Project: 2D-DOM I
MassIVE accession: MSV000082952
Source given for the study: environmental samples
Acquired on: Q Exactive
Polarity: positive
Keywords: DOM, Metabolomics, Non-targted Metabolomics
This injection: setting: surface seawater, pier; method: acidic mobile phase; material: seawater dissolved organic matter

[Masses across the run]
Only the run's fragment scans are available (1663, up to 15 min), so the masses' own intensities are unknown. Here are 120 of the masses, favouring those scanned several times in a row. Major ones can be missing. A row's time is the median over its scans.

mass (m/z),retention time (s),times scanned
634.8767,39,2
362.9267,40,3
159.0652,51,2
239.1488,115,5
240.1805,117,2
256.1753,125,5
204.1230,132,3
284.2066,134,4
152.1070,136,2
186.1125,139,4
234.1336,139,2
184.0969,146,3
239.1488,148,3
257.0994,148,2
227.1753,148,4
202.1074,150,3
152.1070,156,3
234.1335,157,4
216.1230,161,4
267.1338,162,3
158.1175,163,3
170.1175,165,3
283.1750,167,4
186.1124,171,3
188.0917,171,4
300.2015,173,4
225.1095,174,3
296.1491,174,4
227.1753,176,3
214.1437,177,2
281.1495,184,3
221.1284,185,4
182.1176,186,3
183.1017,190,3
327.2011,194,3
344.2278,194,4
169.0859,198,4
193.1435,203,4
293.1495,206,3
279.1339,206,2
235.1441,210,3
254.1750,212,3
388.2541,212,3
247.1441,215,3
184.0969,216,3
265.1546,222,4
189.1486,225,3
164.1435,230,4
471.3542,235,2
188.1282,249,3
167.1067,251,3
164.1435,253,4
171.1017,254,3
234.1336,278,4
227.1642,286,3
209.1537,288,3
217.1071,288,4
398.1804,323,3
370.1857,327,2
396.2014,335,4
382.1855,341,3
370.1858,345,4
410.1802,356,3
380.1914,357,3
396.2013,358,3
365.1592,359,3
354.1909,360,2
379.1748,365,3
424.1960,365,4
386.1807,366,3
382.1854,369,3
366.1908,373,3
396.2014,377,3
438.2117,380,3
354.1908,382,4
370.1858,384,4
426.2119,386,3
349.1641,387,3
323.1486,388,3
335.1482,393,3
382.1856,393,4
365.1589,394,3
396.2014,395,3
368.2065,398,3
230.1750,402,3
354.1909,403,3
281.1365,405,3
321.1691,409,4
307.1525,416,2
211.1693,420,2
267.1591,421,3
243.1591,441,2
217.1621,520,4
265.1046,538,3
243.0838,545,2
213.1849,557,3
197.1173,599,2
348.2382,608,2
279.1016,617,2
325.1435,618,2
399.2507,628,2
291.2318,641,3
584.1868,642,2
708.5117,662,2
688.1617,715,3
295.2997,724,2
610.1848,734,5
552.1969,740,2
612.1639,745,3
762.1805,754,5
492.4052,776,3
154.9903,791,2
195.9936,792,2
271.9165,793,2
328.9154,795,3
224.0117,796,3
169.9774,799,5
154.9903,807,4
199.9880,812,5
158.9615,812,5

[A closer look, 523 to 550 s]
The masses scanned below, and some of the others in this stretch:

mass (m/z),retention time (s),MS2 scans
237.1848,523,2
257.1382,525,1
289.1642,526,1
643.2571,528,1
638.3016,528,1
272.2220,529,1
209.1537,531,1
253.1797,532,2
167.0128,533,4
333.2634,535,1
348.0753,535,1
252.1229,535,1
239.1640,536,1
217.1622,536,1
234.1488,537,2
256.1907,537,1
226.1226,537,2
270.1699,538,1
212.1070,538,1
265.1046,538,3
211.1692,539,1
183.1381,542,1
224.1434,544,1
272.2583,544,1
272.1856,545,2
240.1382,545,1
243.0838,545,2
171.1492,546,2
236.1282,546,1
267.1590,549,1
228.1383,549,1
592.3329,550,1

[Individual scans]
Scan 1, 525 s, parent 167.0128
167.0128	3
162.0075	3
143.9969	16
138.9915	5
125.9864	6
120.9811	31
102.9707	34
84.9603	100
Reads as inorganic or metal-containing ion.

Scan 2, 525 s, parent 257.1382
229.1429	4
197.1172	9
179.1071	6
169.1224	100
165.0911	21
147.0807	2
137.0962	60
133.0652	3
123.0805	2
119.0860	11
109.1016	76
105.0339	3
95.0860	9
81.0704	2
Ion C13H21O5+, likely [M+H]+ of C13H20O5; structure open.

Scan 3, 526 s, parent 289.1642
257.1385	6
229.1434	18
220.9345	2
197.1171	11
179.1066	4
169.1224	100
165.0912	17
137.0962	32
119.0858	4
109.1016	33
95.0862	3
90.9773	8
Ion C14H25O6+, likely [M+H]+ of C14H24O6; structure open. Class: Fatty Acyls.

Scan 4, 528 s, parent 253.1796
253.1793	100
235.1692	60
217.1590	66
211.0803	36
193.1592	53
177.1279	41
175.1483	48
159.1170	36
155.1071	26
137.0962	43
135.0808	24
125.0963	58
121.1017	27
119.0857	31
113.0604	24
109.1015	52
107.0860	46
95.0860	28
Ion C15H25O3+, likely [M+H]+ of C15H24O3; structure open.

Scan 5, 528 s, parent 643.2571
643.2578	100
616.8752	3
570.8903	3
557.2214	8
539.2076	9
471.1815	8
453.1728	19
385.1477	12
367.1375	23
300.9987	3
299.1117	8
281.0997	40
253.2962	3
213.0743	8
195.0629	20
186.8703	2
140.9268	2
[M+Na]+ of C28H44O15, probably CC(O)CC(=O)OC(C)CC(=O)OC(C)CC(=O)OC(C)CC(=O)OC(C)CC(=O)OC(C)CC(=O)OC(C)CC(=O)O. Class: Carboxylic acids and derivatives.
Possible structures for C28H44O15 [M+Na]+ (probability): CC(O)CC(=O)OC(C)CC(=O)OC(C)CC(=O)OC(C)CC(=O)OC(C)CC(=O)OC(C)CC(=O)OC(C)CC(=O)O, p=0.79; other, p=0.21

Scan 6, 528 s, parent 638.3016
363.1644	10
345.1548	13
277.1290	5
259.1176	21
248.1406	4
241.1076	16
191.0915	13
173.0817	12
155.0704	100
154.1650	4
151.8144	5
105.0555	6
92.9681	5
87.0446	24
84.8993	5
Comes out with scan 5, and together they fit one molecule, C28H44O15, as [M+Na]+ there and [M+NH4]+ here. [M+NH4]+ of C28H44O15, probably CC(O)CC(=O)OC(C)CC(=O)OC(C)CC(=O)OC(C)CC(=O)OC(C)CC(=O)OC(C)CC(=O)OC(C)CC(=O)O. Class: Carboxylic acids and derivatives.
Possible structures for C28H44O15 [M+NH4]+ (probability): CC(O)CC(=O)OC(C)CC(=O)OC(C)CC(=O)OC(C)CC(=O)OC(C)CC(=O)OC(C)CC(=O)OC(C)CC(=O)O, p=0.75; other, p=0.25

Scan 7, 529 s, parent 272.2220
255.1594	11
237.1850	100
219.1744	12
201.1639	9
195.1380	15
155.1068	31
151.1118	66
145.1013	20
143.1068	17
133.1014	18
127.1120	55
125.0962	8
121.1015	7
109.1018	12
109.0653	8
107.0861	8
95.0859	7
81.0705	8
Ion C15H30NO3+, likely [M+NH4]+ of C15H26O3; structure open.

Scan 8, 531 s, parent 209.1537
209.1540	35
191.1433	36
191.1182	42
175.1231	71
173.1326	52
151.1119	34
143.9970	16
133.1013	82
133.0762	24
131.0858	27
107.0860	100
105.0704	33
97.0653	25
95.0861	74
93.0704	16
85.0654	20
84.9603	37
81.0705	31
Composition C13H21O2+; not identified further.

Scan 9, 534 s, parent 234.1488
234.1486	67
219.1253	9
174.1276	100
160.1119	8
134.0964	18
Composition C14H20NO2+; not identified further.

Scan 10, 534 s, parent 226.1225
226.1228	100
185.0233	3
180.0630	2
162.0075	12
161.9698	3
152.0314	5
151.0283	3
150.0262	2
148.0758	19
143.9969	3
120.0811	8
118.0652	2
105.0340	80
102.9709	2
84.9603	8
Ion C15H16NO+, likely [M+H]+ of C15H15NO; structure open. Class: Benzene and substituted derivatives.

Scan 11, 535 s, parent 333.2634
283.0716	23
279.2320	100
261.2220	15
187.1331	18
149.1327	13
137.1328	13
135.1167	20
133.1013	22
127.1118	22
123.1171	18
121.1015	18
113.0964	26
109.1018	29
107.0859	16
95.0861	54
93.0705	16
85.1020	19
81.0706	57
Precursor loses 3 H2O to 279.2320. Ion C18H37O5+, likely [M+H]+ of C18H36O5; structure open. Class: Fatty Acyls.
Possible structures for C18H36O5 [M+H]+ (probability): 9,11,12-trihydroxyoctadecanoic acid, CCCCCCC(O)C(O)CC(O)CCCCCCCC(=O)O, p=0.09; 10,11,12-trihydroxyoctadecanoic acid, CCCCCCC(O)C(O)C(O)CCCCCCCCC(=O)O, p=0.06; 9,10,12-trihydroxyoctadecanoic acid, CCCCCCC(O)CC(O)C(O)CCCCCCCC(=O)O, p=0.05; other, p=0.80

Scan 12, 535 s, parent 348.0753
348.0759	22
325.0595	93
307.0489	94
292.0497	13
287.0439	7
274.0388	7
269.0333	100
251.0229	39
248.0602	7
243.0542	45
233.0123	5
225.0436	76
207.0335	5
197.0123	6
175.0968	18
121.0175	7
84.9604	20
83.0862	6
Reads as metal adduct ion.

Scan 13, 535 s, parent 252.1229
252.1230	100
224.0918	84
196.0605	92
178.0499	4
Composition C13H18NO4+; not identified further.

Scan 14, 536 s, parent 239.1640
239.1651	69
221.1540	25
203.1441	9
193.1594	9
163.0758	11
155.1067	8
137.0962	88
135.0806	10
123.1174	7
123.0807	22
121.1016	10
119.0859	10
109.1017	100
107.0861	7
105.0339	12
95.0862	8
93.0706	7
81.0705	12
Composition C14H23O3+; not identified further.

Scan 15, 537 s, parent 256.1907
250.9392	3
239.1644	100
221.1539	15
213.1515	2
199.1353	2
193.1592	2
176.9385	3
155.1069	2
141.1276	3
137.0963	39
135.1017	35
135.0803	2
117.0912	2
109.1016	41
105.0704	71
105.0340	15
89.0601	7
Composition C14H26NO3+; not identified further.

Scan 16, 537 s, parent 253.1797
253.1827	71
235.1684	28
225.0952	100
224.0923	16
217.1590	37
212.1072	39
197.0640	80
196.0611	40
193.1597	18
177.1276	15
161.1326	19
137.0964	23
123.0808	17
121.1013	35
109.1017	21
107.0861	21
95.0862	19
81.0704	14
Precursor loses H2O to 235.1684, 2 H2O to 217.1590, C2H4O2 to 193.1597. By mass alone: 161.1326 C12H17+, 137.0964 C9H13O+, 121.1013 C9H13+, 109.1017 C8H13+, 107.0861 C8H11+.

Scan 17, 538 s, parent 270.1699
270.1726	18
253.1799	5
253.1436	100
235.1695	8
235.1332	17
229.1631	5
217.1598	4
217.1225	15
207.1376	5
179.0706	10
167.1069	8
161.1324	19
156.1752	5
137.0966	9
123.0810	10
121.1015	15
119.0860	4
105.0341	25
Composition C14H24NO4+; not identified further.

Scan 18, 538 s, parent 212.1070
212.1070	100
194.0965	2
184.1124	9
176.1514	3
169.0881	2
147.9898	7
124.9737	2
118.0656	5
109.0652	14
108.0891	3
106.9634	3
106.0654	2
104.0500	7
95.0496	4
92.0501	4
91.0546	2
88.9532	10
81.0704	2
Precursor loses H2O to 194.0965, CO to 184.1124. Ion C14H14NO+, likely [M+H]+ of C14H13NO; structure open.

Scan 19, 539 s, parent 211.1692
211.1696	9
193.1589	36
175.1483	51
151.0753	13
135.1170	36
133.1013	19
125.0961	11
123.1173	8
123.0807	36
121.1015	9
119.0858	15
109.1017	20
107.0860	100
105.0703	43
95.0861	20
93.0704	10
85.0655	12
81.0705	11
Ion C13H23O2+, likely [M+H]+ of C13H22O2; structure open.

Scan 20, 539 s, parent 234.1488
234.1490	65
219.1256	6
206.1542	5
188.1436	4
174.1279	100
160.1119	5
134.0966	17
Composition C14H20NO2+; not identified further.

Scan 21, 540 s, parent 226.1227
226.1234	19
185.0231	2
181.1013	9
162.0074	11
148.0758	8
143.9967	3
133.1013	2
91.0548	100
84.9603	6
Tentative composition C15H16NO+.

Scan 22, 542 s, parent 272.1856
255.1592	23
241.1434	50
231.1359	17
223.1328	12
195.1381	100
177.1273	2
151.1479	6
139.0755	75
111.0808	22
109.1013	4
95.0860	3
Composition C14H26NO4+; not identified further.

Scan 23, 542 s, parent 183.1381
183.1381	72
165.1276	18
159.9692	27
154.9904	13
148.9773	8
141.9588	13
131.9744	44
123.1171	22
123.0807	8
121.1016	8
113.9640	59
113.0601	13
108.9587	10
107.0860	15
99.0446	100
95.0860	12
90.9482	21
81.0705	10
Precursor loses H2O to 165.1276, C2H4O2 to 123.1171. Ion C11H19O2+, likely [M+H]+ of C11H18O2; structure open.

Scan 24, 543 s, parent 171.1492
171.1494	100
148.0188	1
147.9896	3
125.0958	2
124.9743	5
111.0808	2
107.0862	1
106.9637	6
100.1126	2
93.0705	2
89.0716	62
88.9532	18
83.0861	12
Ion C9H19N2O+, likely [M+H]+ of C9H18N2O; structure open.
Possible structures for C9H18N2O [M+H]+ (probability): 2-amino-N-cyclohexylpropanamide, CC(N)C(=O)NC1CCCCC1, p=0.06; 2-(methylamino)-N-(1-methylcyclopentyl)acetamide, CNCC(=O)NC1(C)CCCC1, p=0.04; 1-Cyclohexyl-3-ethylurea, CCNC(=O)NC1CCCCC1, p=0.04; other, p=0.86

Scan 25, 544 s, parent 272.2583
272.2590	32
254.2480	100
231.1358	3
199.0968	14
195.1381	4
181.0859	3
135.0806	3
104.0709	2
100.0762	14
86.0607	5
Ion C16H34NO2+, likely [M+H]+ of C16H33NO2; structure open.

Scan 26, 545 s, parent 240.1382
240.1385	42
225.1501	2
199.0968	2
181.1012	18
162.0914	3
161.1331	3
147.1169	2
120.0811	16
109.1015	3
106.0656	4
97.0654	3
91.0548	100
Tentatively N,N-dibenzylacetamide, CC(=O)N(Cc1ccccc1)Cc1ccccc1 (C16H17NO, [M+H]+). Class: Benzene and substituted derivatives.
Possible structures for C16H17NO [M+H]+ (probability): N,N-dibenzylacetamide, CC(=O)N(Cc1ccccc1)Cc1ccccc1, p=0.58; other, p=0.42

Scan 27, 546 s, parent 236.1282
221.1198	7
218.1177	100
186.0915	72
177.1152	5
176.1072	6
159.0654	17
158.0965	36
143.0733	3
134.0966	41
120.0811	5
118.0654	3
Ion C13H18NO3+, likely [M+H]+ of C13H17NO3; structure open.

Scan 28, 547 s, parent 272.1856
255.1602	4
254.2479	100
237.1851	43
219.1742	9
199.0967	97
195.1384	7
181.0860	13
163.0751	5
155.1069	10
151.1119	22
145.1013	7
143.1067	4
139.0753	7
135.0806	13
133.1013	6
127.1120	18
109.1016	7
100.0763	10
Ion C14H26NO4+, likely [M+NH4]+ of C14H22O4; structure open.

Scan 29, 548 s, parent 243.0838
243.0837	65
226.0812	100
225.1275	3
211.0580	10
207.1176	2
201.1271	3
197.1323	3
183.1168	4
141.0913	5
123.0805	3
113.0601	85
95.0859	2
By mass alone: 113.0601 C6H9O2+. Ranked ion formulas (unconfirmed): C9H16NaO6+ 0.40.

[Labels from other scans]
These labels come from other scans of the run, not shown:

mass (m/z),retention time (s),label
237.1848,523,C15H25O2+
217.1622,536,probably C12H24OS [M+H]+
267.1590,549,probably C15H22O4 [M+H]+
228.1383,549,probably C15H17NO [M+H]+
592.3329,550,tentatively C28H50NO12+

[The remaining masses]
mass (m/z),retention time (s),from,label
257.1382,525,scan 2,probably C13H20O5 [M+H]+
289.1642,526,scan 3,probably C14H24O6 [M+H]+
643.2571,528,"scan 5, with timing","probably [M+Na]+ of the molecule that gives 638.3016 (C28H44O15), usually a lab contaminant"
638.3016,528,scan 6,"likely CC(O)CC(=O)OC(C)CC(=O)OC(C)CC(=O)OC(C)CC(=O)OC(C)CC(=O)OC(C)CC(=O)OC(C)CC(=O)O, C28H44O15 [M+NH4]+, usually a lab contaminant"
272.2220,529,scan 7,probably C15H26O3 [M+NH4]+
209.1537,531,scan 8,C13H21O2+
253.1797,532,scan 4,probably C15H24O3 [M+H]+
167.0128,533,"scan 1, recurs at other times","probably an inorganic or metal-containing ion (perhaps background, or a peak's tail)"
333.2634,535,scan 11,probably C18H36O5 [M+H]+
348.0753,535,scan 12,probably a metal adduct ion
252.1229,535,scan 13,C13H18NO4+
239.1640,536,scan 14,C14H23O3+
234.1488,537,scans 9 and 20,C14H20NO2+
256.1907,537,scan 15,C14H26NO3+
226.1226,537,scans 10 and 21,probably C15H15NO [M+H]+
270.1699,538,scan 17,C14H24NO4+
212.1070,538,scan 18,probably C14H13NO [M+H]+
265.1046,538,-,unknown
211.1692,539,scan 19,probably C13H22O2 [M+H]+
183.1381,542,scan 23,probably C11H18O2 [M+H]+
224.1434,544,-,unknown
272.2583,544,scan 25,probably C16H33NO2 [M+H]+
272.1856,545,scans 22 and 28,probably C14H22O4 [M+NH4]+
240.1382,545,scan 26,"tentatively N,N-dibenzylacetamide, C16H17NO [M+H]+"
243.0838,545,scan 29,unknown
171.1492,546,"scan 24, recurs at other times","probably C9H18N2O [M+H]+ (perhaps background, or a peak's tail)"
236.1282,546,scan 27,probably C13H17NO3 [M+H]+

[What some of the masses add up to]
- At 528 s, 2 masses probably come from one molecule, likely CC(O)CC(=O)OC(C)CC(=O)OC(C)CC(=O)OC(C)CC(=O)OC(C)CC(=O)OC(C)CC(=O)OC(C)CC(=O)O (C28H44O15), usually a lab contaminant: 638.3016 [M+NH4]+ and 643.2571 [M+Na]+.